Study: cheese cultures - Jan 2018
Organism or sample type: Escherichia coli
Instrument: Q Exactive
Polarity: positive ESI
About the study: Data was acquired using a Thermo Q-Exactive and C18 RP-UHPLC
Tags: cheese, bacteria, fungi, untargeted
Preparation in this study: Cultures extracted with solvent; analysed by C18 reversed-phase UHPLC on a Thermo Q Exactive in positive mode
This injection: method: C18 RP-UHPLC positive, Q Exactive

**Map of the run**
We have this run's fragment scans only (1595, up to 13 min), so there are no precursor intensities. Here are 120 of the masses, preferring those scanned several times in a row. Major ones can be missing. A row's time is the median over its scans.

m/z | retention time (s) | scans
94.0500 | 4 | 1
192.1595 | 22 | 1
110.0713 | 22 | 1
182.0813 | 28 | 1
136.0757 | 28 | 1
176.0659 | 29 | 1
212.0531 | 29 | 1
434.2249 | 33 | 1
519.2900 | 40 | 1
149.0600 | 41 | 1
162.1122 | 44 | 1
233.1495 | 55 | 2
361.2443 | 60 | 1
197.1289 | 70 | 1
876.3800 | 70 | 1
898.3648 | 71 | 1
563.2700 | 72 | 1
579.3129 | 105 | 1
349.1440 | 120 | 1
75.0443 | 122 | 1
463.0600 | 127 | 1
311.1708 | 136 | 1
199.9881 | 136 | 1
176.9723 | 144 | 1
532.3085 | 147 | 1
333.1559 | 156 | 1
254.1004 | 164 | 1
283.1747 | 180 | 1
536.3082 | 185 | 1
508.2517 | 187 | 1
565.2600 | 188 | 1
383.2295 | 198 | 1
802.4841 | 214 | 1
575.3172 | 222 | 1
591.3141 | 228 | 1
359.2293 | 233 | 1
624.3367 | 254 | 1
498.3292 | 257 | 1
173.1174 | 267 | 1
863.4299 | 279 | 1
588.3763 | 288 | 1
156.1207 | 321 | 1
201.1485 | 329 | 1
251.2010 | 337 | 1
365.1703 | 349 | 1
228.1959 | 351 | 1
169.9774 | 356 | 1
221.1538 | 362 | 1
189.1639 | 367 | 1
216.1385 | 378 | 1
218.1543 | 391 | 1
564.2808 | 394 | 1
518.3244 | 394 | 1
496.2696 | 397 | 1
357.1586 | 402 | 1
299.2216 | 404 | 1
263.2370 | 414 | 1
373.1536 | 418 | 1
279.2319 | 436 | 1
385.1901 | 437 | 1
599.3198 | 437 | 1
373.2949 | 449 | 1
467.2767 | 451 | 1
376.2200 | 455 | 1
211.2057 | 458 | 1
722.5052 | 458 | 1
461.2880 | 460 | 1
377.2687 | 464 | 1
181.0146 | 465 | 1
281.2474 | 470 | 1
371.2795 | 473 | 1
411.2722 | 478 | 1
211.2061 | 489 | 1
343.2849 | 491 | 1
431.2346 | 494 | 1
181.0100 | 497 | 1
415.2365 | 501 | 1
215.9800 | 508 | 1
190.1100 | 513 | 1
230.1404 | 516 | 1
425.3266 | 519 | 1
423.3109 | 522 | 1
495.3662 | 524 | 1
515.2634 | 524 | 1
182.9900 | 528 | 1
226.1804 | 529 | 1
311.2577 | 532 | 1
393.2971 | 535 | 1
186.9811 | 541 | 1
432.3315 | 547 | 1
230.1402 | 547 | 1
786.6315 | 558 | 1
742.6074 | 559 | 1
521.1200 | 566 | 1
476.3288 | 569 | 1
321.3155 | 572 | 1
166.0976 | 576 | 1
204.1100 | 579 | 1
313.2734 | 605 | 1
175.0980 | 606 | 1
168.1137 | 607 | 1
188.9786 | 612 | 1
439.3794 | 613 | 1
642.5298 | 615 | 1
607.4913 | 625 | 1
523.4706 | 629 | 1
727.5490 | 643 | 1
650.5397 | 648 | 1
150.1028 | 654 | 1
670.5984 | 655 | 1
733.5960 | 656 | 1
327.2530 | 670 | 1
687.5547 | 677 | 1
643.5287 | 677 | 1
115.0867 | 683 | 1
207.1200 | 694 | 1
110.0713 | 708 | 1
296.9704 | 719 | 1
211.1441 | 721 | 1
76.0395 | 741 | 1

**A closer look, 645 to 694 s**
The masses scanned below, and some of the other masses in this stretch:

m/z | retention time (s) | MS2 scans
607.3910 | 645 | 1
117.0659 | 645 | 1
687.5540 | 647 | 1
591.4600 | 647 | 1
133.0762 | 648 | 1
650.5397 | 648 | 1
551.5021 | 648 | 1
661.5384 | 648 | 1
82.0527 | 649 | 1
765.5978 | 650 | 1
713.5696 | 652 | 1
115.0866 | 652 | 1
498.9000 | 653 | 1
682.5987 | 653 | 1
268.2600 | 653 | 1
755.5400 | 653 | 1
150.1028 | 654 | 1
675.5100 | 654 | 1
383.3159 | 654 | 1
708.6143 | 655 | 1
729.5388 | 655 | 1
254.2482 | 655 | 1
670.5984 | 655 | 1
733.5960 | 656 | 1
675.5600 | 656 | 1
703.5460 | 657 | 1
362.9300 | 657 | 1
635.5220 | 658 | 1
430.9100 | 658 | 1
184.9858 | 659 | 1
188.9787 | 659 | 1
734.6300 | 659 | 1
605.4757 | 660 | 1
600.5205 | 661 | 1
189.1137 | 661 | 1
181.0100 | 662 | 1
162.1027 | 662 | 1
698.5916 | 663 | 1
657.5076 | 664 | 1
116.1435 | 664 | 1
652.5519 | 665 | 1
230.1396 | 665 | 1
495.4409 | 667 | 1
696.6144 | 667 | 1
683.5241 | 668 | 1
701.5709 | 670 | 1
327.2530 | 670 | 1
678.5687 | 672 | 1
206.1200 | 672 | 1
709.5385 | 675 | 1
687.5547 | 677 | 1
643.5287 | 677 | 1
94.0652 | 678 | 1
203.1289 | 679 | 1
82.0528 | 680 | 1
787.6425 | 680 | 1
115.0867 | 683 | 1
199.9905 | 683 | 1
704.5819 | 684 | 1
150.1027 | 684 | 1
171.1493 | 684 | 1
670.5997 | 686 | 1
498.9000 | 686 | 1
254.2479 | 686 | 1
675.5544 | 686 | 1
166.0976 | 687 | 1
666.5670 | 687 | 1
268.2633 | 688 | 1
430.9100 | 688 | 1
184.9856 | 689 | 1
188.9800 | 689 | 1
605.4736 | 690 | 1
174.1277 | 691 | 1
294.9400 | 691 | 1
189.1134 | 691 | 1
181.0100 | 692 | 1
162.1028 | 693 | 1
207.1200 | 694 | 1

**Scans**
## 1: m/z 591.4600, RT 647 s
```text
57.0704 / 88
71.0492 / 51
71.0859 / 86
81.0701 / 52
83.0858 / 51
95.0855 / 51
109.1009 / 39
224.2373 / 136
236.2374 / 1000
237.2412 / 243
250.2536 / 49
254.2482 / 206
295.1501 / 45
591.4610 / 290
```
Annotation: The ion is C34H64NaO6+. A better scan would help confirm this. Some main peaks are unassigned, so the spectrum may be mixed.

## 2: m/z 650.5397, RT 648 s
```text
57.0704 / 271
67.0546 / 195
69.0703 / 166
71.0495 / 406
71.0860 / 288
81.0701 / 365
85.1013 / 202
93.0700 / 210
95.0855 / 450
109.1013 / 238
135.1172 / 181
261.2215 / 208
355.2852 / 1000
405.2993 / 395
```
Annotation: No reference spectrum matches. No formula scored well. By mass alone: 135.1172 C10H15+, 109.1013 C8H13+, 95.0855 C7H11+, 93.0700 C7H9+, 85.1013 C6H13+, 81.0701 C6H9+, 71.0860 C5H11+, 71.0495 C4H7O+, 69.0703 C5H9+, 67.0546 C5H7+, 57.0704 C4H9+.

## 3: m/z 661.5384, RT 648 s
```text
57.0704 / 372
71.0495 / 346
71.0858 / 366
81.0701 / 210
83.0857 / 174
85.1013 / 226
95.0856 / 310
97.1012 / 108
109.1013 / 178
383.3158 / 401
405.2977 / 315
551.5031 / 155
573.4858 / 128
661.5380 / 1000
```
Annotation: Likely formula C39H74O6 ([M+Na]+, ion C39H74NaO6+). Confidence 0.97. Likely class: Glycerolipids.
Assigned peaks: 57.0704 = C4H9+; 71.0495 = C4H7O+; 71.0858 = C5H11+; 81.0701 = C6H9+; 83.0857 = C6H11+; 85.1013 = C6H13+; 95.0856 = C7H11+; 97.1012 = C7H13+; 109.1013 = C8H13+; 383.3158 = C23H43O4+; 405.2977 = C23H42NaO4+; 661.5380 = precursor

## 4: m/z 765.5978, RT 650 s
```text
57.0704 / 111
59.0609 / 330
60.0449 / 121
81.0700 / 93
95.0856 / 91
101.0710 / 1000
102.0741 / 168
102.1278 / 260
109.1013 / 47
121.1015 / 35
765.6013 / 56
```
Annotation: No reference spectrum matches. No formula scored well. By mass alone: 102.1278 C6H16N+, 101.0710 C4H9N2O+, 95.0856 C7H11+, 81.0700 C6H9+, 60.0449 C2H6NO+, 59.0609 C2H7N2+, 57.0704 C4H9+.

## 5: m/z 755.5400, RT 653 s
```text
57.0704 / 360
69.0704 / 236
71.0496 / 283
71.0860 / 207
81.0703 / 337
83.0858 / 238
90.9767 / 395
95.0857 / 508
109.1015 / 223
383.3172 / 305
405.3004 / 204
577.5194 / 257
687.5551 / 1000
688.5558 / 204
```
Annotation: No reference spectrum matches. No formula scored well. By mass alone: 109.1015 C8H13+, 95.0857 C7H11+, 83.0858 C6H11+, 81.0703 C6H9+, 71.0860 C5H11+, 71.0496 C4H7O+, 69.0704 C5H9+, 57.0704 C4H9+.

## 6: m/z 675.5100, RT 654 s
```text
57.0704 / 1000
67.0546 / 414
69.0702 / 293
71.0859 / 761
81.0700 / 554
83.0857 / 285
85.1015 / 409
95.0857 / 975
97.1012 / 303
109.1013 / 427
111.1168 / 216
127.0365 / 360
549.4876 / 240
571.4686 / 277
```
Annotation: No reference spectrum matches. No formula scored well. By mass alone: 111.1168 C8H15+, 109.1013 C8H13+, 97.1012 C7H13+, 95.0857 C7H11+, 85.1015 C6H13+, 83.0857 C6H11+, 81.0700 C6H9+, 71.0859 C5H11+, 69.0702 C5H9+, 67.0546 C5H7+, 57.0704 C4H9+.

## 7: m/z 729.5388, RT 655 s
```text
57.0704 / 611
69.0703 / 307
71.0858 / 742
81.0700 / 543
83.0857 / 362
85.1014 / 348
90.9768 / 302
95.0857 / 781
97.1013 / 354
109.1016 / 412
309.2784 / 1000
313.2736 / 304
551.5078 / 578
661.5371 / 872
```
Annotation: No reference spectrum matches. No formula scored well. By mass alone: 109.1016 C8H13+, 97.1013 C7H13+, 95.0857 C7H11+, 85.1014 C6H13+, 83.0857 C6H11+, 81.0700 C6H9+, 71.0858 C5H11+, 69.0703 C5H9+, 57.0704 C4H9+.

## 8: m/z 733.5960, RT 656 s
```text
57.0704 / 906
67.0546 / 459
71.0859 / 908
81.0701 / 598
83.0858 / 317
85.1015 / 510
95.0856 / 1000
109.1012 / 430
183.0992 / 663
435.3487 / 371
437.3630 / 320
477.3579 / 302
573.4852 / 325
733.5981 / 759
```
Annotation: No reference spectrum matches. No formula scored well. By mass alone: 109.1012 C8H13+, 95.0856 C7H11+, 85.1015 C6H13+, 83.0858 C6H11+, 81.0701 C6H9+, 71.0859 C5H11+, 67.0546 C5H7+, 57.0704 C4H9+.

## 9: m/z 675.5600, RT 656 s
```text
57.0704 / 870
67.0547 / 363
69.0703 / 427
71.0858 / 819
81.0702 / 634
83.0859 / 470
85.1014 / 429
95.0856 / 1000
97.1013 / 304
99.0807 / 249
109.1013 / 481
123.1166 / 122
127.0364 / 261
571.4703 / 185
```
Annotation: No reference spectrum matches. No formula scored well. By mass alone: 123.1166 C9H15+, 109.1013 C8H13+, 99.0807 C6H11O+, 97.1013 C7H13+, 95.0856 C7H11+, 85.1014 C6H13+, 83.0859 C6H11+, 81.0702 C6H9+, 71.0858 C5H11+, 69.0703 C5H9+, 67.0547 C5H7+, 57.0704 C4H9+.

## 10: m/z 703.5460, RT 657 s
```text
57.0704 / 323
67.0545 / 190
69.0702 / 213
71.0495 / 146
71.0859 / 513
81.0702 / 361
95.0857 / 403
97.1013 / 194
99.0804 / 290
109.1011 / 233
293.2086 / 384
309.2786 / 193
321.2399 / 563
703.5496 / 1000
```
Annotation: Ion formula probably C41H76NaO7+.
Assigned peaks: 57.0704 = C4H9+; 67.0545 = C5H7+; 69.0702 = C5H9+; 71.0495 = C4H7O+; 71.0859 = C5H11+; 81.0702 = C6H9+; 95.0857 = C7H11+; 97.1013 = C7H13+; 99.0804 = C6H11O+; 109.1011 = C8H13+; 293.2086 = C16H30NaO3+; 309.2786 = C20H37O2+; 321.2399 = C18H34NaO3+; 703.5496 = precursor

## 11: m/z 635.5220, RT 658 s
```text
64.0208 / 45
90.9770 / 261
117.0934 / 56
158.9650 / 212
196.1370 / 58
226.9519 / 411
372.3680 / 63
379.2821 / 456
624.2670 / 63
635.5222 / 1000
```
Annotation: Likely inorganic or metal-containing ion. Confidence 0.80.

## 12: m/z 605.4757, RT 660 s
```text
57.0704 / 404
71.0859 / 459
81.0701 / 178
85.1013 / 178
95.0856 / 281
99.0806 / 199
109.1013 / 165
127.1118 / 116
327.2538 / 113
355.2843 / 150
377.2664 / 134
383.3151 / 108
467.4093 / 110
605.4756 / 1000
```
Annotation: Ion formula probably C35H66NaO6+.
Assigned peaks: 57.0704 = C4H9+; 71.0859 = C5H11+; 81.0701 = C6H9+; 85.1013 = C6H13+; 95.0856 = C7H11+; 99.0806 = C6H11O+; 109.1013 = C8H13+; 127.1118 = C8H15O+; 327.2538 = C19H35O4+; 355.2843 = C21H39O4+; 377.2664 = C21H38NaO4+; 605.4756 = precursor

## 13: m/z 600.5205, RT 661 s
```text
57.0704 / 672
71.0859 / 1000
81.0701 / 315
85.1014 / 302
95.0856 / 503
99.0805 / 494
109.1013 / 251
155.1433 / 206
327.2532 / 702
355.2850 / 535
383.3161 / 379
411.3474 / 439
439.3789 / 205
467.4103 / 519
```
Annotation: Lipid: TG 32:0 (C35H66O6, [M+NH4]+).
Assigned peaks: 57.0704 = C4H9+; 71.0859 = C5H11+; 81.0701 = C6H9+; 85.1014 = C6H13+; 95.0856 = C7H11+; 99.0805 = C6H11O+; 109.1013 = C8H13+; 155.1433 = C10H19O+; 327.2532 = C19H35O4+; 355.2850 = C21H39O4+; 383.3161 = C23H43O4+; 411.3474 = C25H47O4+; 439.3789 = C27H51O4+; 467.4103 = C29H55O4+

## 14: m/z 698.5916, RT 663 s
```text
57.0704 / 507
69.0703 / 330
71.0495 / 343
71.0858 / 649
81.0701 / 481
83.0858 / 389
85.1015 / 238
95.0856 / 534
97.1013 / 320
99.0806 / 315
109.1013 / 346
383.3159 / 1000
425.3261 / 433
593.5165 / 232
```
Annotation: Ion formula probably C41H80NO7+. Confidence 0.71.
Assigned peaks: 57.0704 = C4H9+; 69.0703 = C5H9+; 71.0495 = C4H7O+; 71.0858 = C5H11+; 81.0701 = C6H9+; 83.0858 = C6H11+; 85.1015 = C6H13+; 95.0856 = C7H11+; 97.1013 = C7H13+; 99.0806 = C6H11O+; 109.1013 = C8H13+; 383.3159 = C23H43O4+; 425.3261 = C25H45O5+

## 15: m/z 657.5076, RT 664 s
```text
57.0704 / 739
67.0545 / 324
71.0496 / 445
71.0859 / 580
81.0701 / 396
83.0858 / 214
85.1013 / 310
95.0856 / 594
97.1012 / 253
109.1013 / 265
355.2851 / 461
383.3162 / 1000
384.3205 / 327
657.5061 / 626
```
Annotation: Ion formula probably C39H70NaO6+.
Assigned peaks: 57.0704 = C4H9+; 67.0545 = C5H7+; 71.0496 = C4H7O+; 71.0859 = C5H11+; 81.0701 = C6H9+; 83.0858 = C6H11+; 85.1013 = C6H13+; 95.0856 = C7H11+; 97.1012 = C7H13+; 109.1013 = C8H13+; 355.2851 = C21H39O4+; 383.3162 = C23H43O4+; 657.5061 = precursor

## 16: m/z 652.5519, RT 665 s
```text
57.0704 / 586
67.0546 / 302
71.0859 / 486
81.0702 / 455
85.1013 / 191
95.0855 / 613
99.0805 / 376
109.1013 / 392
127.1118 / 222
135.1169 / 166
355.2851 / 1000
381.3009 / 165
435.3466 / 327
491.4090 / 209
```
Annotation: Level 3: TG 36:2 | C39H70O6 | [M+NH4]+.
Assigned peaks: 57.0704 = C4H9+; 67.0546 = C5H7+; 71.0859 = C5H11+; 81.0702 = C6H9+; 85.1013 = C6H13+; 95.0855 = C7H11+; 99.0805 = C6H11O+; 109.1013 = C8H13+; 127.1118 = C8H15O+; 135.1169 = C10H15+; 355.2851 = C21H39O4+; 381.3009 = C23H41O4+; 435.3466 = C27H47O4+; 491.4090 = C31H55O4+

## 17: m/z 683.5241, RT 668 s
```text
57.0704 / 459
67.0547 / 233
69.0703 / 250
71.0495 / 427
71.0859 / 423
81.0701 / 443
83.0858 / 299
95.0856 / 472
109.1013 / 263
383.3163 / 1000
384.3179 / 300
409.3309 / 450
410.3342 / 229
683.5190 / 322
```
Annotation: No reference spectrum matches. Tentative formulas, best first: C43H71O6+, score 0.78. The first would be C43H70O6 as [M+H]+. If C43H71O6+: fragments: 409.3309 C25H45O4+, 383.3163 C23H43O4+, 109.1013 C8H13+, 95.0856 C7H11+, 83.0858 C6H11+, 81.0701 C6H9+, 71.0859 C5H11+, 71.0495 C4H7O+, 69.0703 C5H9+, 67.0547 C5H7+, 57.0704 C4H9+.

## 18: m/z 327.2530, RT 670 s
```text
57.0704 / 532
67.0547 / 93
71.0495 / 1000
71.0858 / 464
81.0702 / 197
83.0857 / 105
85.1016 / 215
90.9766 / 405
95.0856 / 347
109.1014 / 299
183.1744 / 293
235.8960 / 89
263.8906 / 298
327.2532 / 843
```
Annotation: Ion formula probably C19H35O4+.
Assigned peaks: 57.0704 = C4H9+; 67.0547 = C5H7+; 71.0495 = C4H7O+; 71.0858 = C5H11+; 81.0702 = C6H9+; 83.0857 = C6H11+; 85.1016 = C6H13+; 95.0856 = C7H11+; 109.1014 = C8H13+; 183.1744 = C12H23O+; 327.2532 = precursor

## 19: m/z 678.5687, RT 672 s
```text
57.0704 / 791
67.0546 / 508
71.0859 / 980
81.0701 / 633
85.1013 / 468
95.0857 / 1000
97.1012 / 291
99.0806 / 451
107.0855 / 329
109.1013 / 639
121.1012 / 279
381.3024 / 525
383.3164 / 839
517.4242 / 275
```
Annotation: Lipid: TG 38:3 (C41H72O6, [M+NH4]+).
Assigned peaks: 57.0704 = C4H9+; 67.0546 = C5H7+; 71.0859 = C5H11+; 81.0701 = C6H9+; 85.1013 = C6H13+; 95.0857 = C7H11+; 97.1012 = C7H13+; 99.0806 = C6H11O+; 107.0855 = C8H11+; 109.1013 = C8H13+; 121.1012 = C9H13+; 383.3164 = C23H43O4+; 517.4242 = C33H57O4+

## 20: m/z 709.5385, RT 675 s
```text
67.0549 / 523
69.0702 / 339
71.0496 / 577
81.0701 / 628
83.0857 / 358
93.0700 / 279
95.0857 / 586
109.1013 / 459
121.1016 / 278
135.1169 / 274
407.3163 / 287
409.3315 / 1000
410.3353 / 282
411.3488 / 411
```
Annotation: Ion formula probably C43H74NaO6+.
Assigned peaks: 67.0549 = C5H7+; 69.0702 = C5H9+; 71.0496 = C4H7O+; 81.0701 = C6H9+; 83.0857 = C6H11+; 93.0700 = C7H9+; 95.0857 = C7H11+; 109.1013 = C8H13+; 121.1016 = C9H13+; 135.1169 = C10H15+; 407.3163 = C25H43O4+; 409.3315 = C25H45O4+; 411.3488 = C25H47O4+

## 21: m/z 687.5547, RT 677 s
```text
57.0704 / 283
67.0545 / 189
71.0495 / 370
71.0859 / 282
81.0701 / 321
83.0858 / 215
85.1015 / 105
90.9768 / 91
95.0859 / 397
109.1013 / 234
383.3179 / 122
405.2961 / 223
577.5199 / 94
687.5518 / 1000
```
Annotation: Likely formula C41H76O6 ([M+Na]+, ion C41H76NaO6+). Confidence 0.97. Likely class: Glycerolipids.
Assigned peaks: 57.0704 = C4H9+; 67.0545 = C5H7+; 71.0495 = C4H7O+; 71.0859 = C5H11+; 81.0701 = C6H9+; 83.0858 = C6H11+; 85.1015 = C6H13+; 95.0859 = C7H11+; 109.1013 = C8H13+; 405.2961 = C23H42NaO4+; 577.5199 = C37H69O4+; 687.5518 = precursor

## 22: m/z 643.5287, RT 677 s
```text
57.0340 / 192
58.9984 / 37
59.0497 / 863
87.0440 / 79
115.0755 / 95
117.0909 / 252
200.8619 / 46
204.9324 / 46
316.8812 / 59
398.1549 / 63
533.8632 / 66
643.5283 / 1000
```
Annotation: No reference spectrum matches. Tentative formulas, best first: C41H71O5+, score 0.56. The first would be C41H70O5 as [M+H]+. If C41H71O5+: fragment formulas: 117.0909 C6H13O2+, 115.0755 C6H11O2+, 87.0440 C4H7O2+, 59.0497 C3H7O+, 57.0340 C3H5O+.

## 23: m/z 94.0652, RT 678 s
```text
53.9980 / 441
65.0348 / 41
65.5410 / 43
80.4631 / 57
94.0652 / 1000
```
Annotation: Ion formula probably C6H8N+. A better scan would help confirm this.

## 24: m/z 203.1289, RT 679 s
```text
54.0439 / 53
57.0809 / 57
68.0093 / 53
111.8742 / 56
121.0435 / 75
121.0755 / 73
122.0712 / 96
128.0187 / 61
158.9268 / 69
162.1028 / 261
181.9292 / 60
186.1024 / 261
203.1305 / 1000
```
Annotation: Ion formula probably C11H15N4+. Confidence 0.74.
Assigned peaks: 121.0755 = C7H9N2+; 122.0712 = C6H8N3+; 162.1028 = C9H12N3+; 186.1024 = C11H12N3+; 203.1305 = precursor

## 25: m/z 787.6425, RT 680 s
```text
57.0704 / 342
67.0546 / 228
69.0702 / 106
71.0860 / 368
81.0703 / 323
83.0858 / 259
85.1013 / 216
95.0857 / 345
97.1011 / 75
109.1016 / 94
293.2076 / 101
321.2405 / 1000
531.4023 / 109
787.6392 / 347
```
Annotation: Likely formula C47H88O7 ([M+Na]+, ion C47H88NaO7+). Confidence 0.83. Likely class: Glycerolipids.
Assigned peaks: 57.0704 = C4H9+; 67.0546 = C5H7+; 69.0702 = C5H9+; 71.0860 = C5H11+; 81.0703 = C6H9+; 83.0858 = C6H11+; 85.1013 = C6H13+; 95.0857 = C7H11+; 97.1011 = C7H13+; 109.1016 = C8H13+; 321.2405 = C18H34NaO3+; 531.4023 = C31H56NaO5+; 787.6392 = precursor

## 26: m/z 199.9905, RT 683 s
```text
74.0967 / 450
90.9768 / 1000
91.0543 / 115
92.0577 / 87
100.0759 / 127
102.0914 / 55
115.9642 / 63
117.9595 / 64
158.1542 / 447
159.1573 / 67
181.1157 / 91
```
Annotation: Likely inorganic or metal-containing ion. Confidence 0.80.

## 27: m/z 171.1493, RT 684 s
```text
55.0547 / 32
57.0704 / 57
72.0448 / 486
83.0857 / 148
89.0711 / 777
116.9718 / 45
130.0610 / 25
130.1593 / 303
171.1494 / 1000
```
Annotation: [M+H]+ of C9H18N2O; best candidate, uncertain: 3-Cyclohexyl-1,1-dimethylurea, CN(C)C(=O)NC1CCCCC1. Confidence 0.54.
Assigned peaks: 55.0547 = C4H7+; 57.0704 = C4H9+; 72.0448 = C3H6NO+; 83.0857 = C6H11+; 89.0711 = C3H9N2O+; 171.1494 = precursor
Possible structures for C9H18N2O [M+H]+ (probability): 54% 3-Cyclohexyl-1,1-dimethylurea, CN(C)C(=O)NC1CCCCC1; 46% not listed

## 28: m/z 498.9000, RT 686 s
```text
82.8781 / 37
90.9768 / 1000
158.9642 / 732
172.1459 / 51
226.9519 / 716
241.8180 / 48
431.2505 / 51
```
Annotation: Likely salt cluster ion. Confidence 0.96.

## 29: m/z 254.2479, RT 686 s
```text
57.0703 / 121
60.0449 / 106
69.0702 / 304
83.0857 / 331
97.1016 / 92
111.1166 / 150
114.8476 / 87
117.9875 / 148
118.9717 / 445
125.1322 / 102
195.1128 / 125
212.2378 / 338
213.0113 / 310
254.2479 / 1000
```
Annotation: The ion is C16H32NO+. Confidence 0.98.
Assigned peaks: 57.0703 = C4H9+; 60.0449 = C2H6NO+; 69.0702 = C5H9+; 83.0857 = C6H11+; 97.1016 = C7H13+; 111.1166 = C8H15+; 125.1322 = C9H17+; 212.2378 = C14H30N+; 254.2479 = precursor
Possible structures (probability): 24% N-(3-hydroxytetradecan-2-yl)acetamide, CCCCCCCCCCCC(O)C(C)NC(C)=O as [M+H-H2O]+; 15% N-[(Z)-tetradec-9-enyl]acetamide, CCCCC=CCCCCCCCCNC(C)=O as [M+H]+; 61% not listed

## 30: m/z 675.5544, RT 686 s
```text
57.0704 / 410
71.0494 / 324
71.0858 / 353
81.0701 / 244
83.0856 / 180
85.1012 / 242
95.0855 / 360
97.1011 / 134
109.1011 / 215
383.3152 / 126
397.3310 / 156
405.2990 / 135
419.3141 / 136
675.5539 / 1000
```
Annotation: Likely formula C40H76O6 ([M+Na]+, ion C40H76NaO6+). Confidence 0.71. Likely class: Glycerolipids.
Assigned peaks: 57.0704 = C4H9+; 71.0494 = C4H7O+; 71.0858 = C5H11+; 81.0701 = C6H9+; 83.0856 = C6H11+; 85.1012 = C6H13+; 95.0855 = C7H11+; 97.1011 = C7H13+; 109.1011 = C8H13+; 397.3310 = C24H45O4+; 405.2990 = C23H42NaO4+; 419.3141 = C24H44NaO4+; 675.5539 = precursor

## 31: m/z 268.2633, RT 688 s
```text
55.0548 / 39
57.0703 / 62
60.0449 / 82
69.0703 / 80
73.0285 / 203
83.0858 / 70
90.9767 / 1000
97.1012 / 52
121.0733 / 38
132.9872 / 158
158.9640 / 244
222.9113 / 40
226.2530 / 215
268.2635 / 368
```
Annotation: Ion formula probably C17H34NO+. The call may need more than this one scan. Some main peaks are unassigned, so the spectrum may be mixed.

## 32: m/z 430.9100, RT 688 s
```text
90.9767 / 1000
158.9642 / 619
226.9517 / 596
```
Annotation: Likely salt cluster ion. Confidence 0.80.

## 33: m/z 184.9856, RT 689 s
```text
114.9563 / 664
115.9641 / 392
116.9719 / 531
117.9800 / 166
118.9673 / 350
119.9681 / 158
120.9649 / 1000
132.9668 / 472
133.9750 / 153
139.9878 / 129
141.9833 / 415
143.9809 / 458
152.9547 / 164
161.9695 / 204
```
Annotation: Likely inorganic or metal-containing ion. Confidence 0.80.

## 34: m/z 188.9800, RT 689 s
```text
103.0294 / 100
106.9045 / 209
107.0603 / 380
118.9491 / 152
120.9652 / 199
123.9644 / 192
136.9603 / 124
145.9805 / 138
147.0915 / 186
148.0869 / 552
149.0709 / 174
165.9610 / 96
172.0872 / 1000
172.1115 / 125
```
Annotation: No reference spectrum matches. No formula scored well.

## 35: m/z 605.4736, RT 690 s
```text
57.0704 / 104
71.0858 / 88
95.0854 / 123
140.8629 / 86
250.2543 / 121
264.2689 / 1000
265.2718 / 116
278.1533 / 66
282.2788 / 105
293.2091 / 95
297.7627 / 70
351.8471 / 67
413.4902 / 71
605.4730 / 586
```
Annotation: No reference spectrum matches. Tentative formulas, best first: C32H65N2O8+, score 0.20. By mass alone: 95.0854 C7H11+, 71.0858 C5H11+, 57.0704 C4H9+.

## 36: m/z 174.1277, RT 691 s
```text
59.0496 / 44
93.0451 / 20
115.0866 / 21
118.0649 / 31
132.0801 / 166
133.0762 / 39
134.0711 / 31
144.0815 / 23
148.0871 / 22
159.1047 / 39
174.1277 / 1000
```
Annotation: [M+H]+ of C12H15N; best candidate, uncertain: 2,2,4-Trimethyl-1,2-dihydroquinoline, CC1=CC(C)(C)Nc2ccccc21. Confidence 0.58.
Assigned peaks: 118.0649 = C8H8N+; 132.0801 = C9H10N+; 144.0815 = C10H10N+; 159.1047 = C11H13N+•; 174.1277 = precursor
Possible structures for C12H15N [M+H]+ (probability): 58% 2,2,4-Trimethyl-1,2-dihydroquinoline, CC1=CC(C)(C)Nc2ccccc21; 42% not listed

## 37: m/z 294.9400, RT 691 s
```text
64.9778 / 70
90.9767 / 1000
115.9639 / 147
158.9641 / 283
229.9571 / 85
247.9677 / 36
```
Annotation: Likely salt cluster ion. Confidence 0.80.

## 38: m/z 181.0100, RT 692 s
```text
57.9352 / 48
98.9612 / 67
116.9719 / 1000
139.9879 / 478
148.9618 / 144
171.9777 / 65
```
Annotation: Likely inorganic or metal-containing ion. Confidence 0.80.

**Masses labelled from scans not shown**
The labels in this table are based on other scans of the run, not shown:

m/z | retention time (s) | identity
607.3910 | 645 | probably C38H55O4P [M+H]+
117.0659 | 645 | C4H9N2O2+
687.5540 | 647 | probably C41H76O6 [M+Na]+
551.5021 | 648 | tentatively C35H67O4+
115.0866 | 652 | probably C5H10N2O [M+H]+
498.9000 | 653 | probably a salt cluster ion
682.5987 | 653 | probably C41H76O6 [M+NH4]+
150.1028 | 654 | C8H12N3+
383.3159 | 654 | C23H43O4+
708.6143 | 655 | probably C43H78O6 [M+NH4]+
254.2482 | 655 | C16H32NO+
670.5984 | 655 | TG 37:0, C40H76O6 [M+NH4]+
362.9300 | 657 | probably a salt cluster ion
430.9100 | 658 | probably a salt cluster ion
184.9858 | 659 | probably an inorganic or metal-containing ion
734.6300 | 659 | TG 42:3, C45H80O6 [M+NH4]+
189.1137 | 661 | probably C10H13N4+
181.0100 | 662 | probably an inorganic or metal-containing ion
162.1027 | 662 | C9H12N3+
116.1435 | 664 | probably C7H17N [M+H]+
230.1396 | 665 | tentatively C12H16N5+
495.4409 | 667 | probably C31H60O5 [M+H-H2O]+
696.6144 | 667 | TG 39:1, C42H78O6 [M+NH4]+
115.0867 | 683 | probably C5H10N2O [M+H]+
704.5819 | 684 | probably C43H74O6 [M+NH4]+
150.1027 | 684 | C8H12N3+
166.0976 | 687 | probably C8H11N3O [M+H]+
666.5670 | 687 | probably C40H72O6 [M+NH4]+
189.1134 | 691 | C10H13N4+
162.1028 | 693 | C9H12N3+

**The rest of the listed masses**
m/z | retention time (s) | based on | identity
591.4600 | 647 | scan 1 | probably C34H64NaO6+ (the spectrum may be mixed)
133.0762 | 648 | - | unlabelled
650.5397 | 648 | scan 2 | unlabelled
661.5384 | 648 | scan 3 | probably C39H74O6 [M+Na]+
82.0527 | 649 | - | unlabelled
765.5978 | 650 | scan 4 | unlabelled
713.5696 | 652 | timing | probably [M+Na]+ of the molecule that gives 708.6143 (C43H78O6)
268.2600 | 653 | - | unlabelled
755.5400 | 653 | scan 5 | unlabelled
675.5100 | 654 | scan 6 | unlabelled
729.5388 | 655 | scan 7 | unlabelled
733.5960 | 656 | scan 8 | unlabelled
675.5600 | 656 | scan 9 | unlabelled
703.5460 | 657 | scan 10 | tentatively C41H76NaO7+
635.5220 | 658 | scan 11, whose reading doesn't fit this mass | unlabelled
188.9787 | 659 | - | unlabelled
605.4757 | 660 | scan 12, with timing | probably [M+Na]+ of the molecule that gives 600.5205 (TG 32:0)
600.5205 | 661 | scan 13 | TG 32:0, C35H66O6 [M+NH4]+
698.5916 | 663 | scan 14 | tentatively C41H80NO7+
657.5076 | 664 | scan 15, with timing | probably [M+Na]+ of the molecule that gives 652.5519 (TG 36:2)
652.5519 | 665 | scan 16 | TG 36:2, C39H70O6 [M+NH4]+
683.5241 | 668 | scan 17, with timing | probably [M+Na]+ of the molecule that gives 678.5687 (TG 38:3)
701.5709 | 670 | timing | probably [M+Na]+ of the molecule that gives 696.6144 (TG 39:1)
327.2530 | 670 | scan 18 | tentatively C19H35O4+
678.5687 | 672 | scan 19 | TG 38:3, C41H72O6 [M+NH4]+
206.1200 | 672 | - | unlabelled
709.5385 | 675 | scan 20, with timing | tentatively C43H74NaO6+, though it may just be [M+2Na-H]+ of the molecule that gives 687.5547 (C41H76O6)
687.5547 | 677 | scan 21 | probably C41H76O6 [M+Na]+
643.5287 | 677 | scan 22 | unlabelled
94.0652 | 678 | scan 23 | tentatively C6H8N+
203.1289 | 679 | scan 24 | tentatively C11H15N4+
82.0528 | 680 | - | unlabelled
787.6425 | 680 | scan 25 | probably C47H88O7 [M+Na]+
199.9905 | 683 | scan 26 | probably an inorganic or metal-containing ion
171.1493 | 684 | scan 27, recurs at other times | tentatively 3-Cyclohexyl-1,1-dimethylurea, C9H18N2O [M+H]+ (perhaps background, or a peak's tail)
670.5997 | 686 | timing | probably [M+NH4]+ of the molecule that gives 675.5544 (C40H76O6)
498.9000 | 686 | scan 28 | probably a salt cluster ion
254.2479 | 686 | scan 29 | C16H32NO+
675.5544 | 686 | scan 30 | probably C40H76O6 [M+Na]+
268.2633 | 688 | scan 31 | tentatively C17H34NO+ (the spectrum may be mixed)
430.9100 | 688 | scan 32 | probably a salt cluster ion
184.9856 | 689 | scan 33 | probably an inorganic or metal-containing ion
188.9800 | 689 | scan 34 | unlabelled
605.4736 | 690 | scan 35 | unlabelled
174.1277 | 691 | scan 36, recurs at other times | tentatively 2,2,4-Trimethyl-1,2-dihydroquinoline, C12H15N [M+H]+, usually a lab contaminant (perhaps background, or a peak's tail)
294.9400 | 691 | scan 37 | probably a salt cluster ion
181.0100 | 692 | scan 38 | probably an inorganic or metal-containing ion
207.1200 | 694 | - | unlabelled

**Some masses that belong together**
- At 655 s, 2 masses probably come from one molecule, C43H78O6: 708.6143 [M+NH4]+ and 713.5696 [M+Na]+.
- At 661 s, 2 masses probably come from one molecule, TG 32:0 (C35H66O6): 600.5205 [M+NH4]+ and 605.4757 [M+Na]+.
- At 665 s, 2 masses probably come from one molecule, TG 36:2 (C39H70O6): 652.5519 [M+NH4]+ and 657.5076 [M+Na]+.
- At 667 s, 2 masses probably come from one molecule, TG 39:1 (C42H78O6): 696.6144 [M+NH4]+ and 701.5709 [M+Na]+.
- At 672 s, 2 masses probably come from one molecule, TG 38:3 (C41H72O6): 678.5687 [M+NH4]+ and 683.5241 [M+Na]+.
- At 686 s, 2 masses probably come from one molecule, C40H76O6: 675.5544 [M+Na]+ and 670.5997 [M+NH4]+.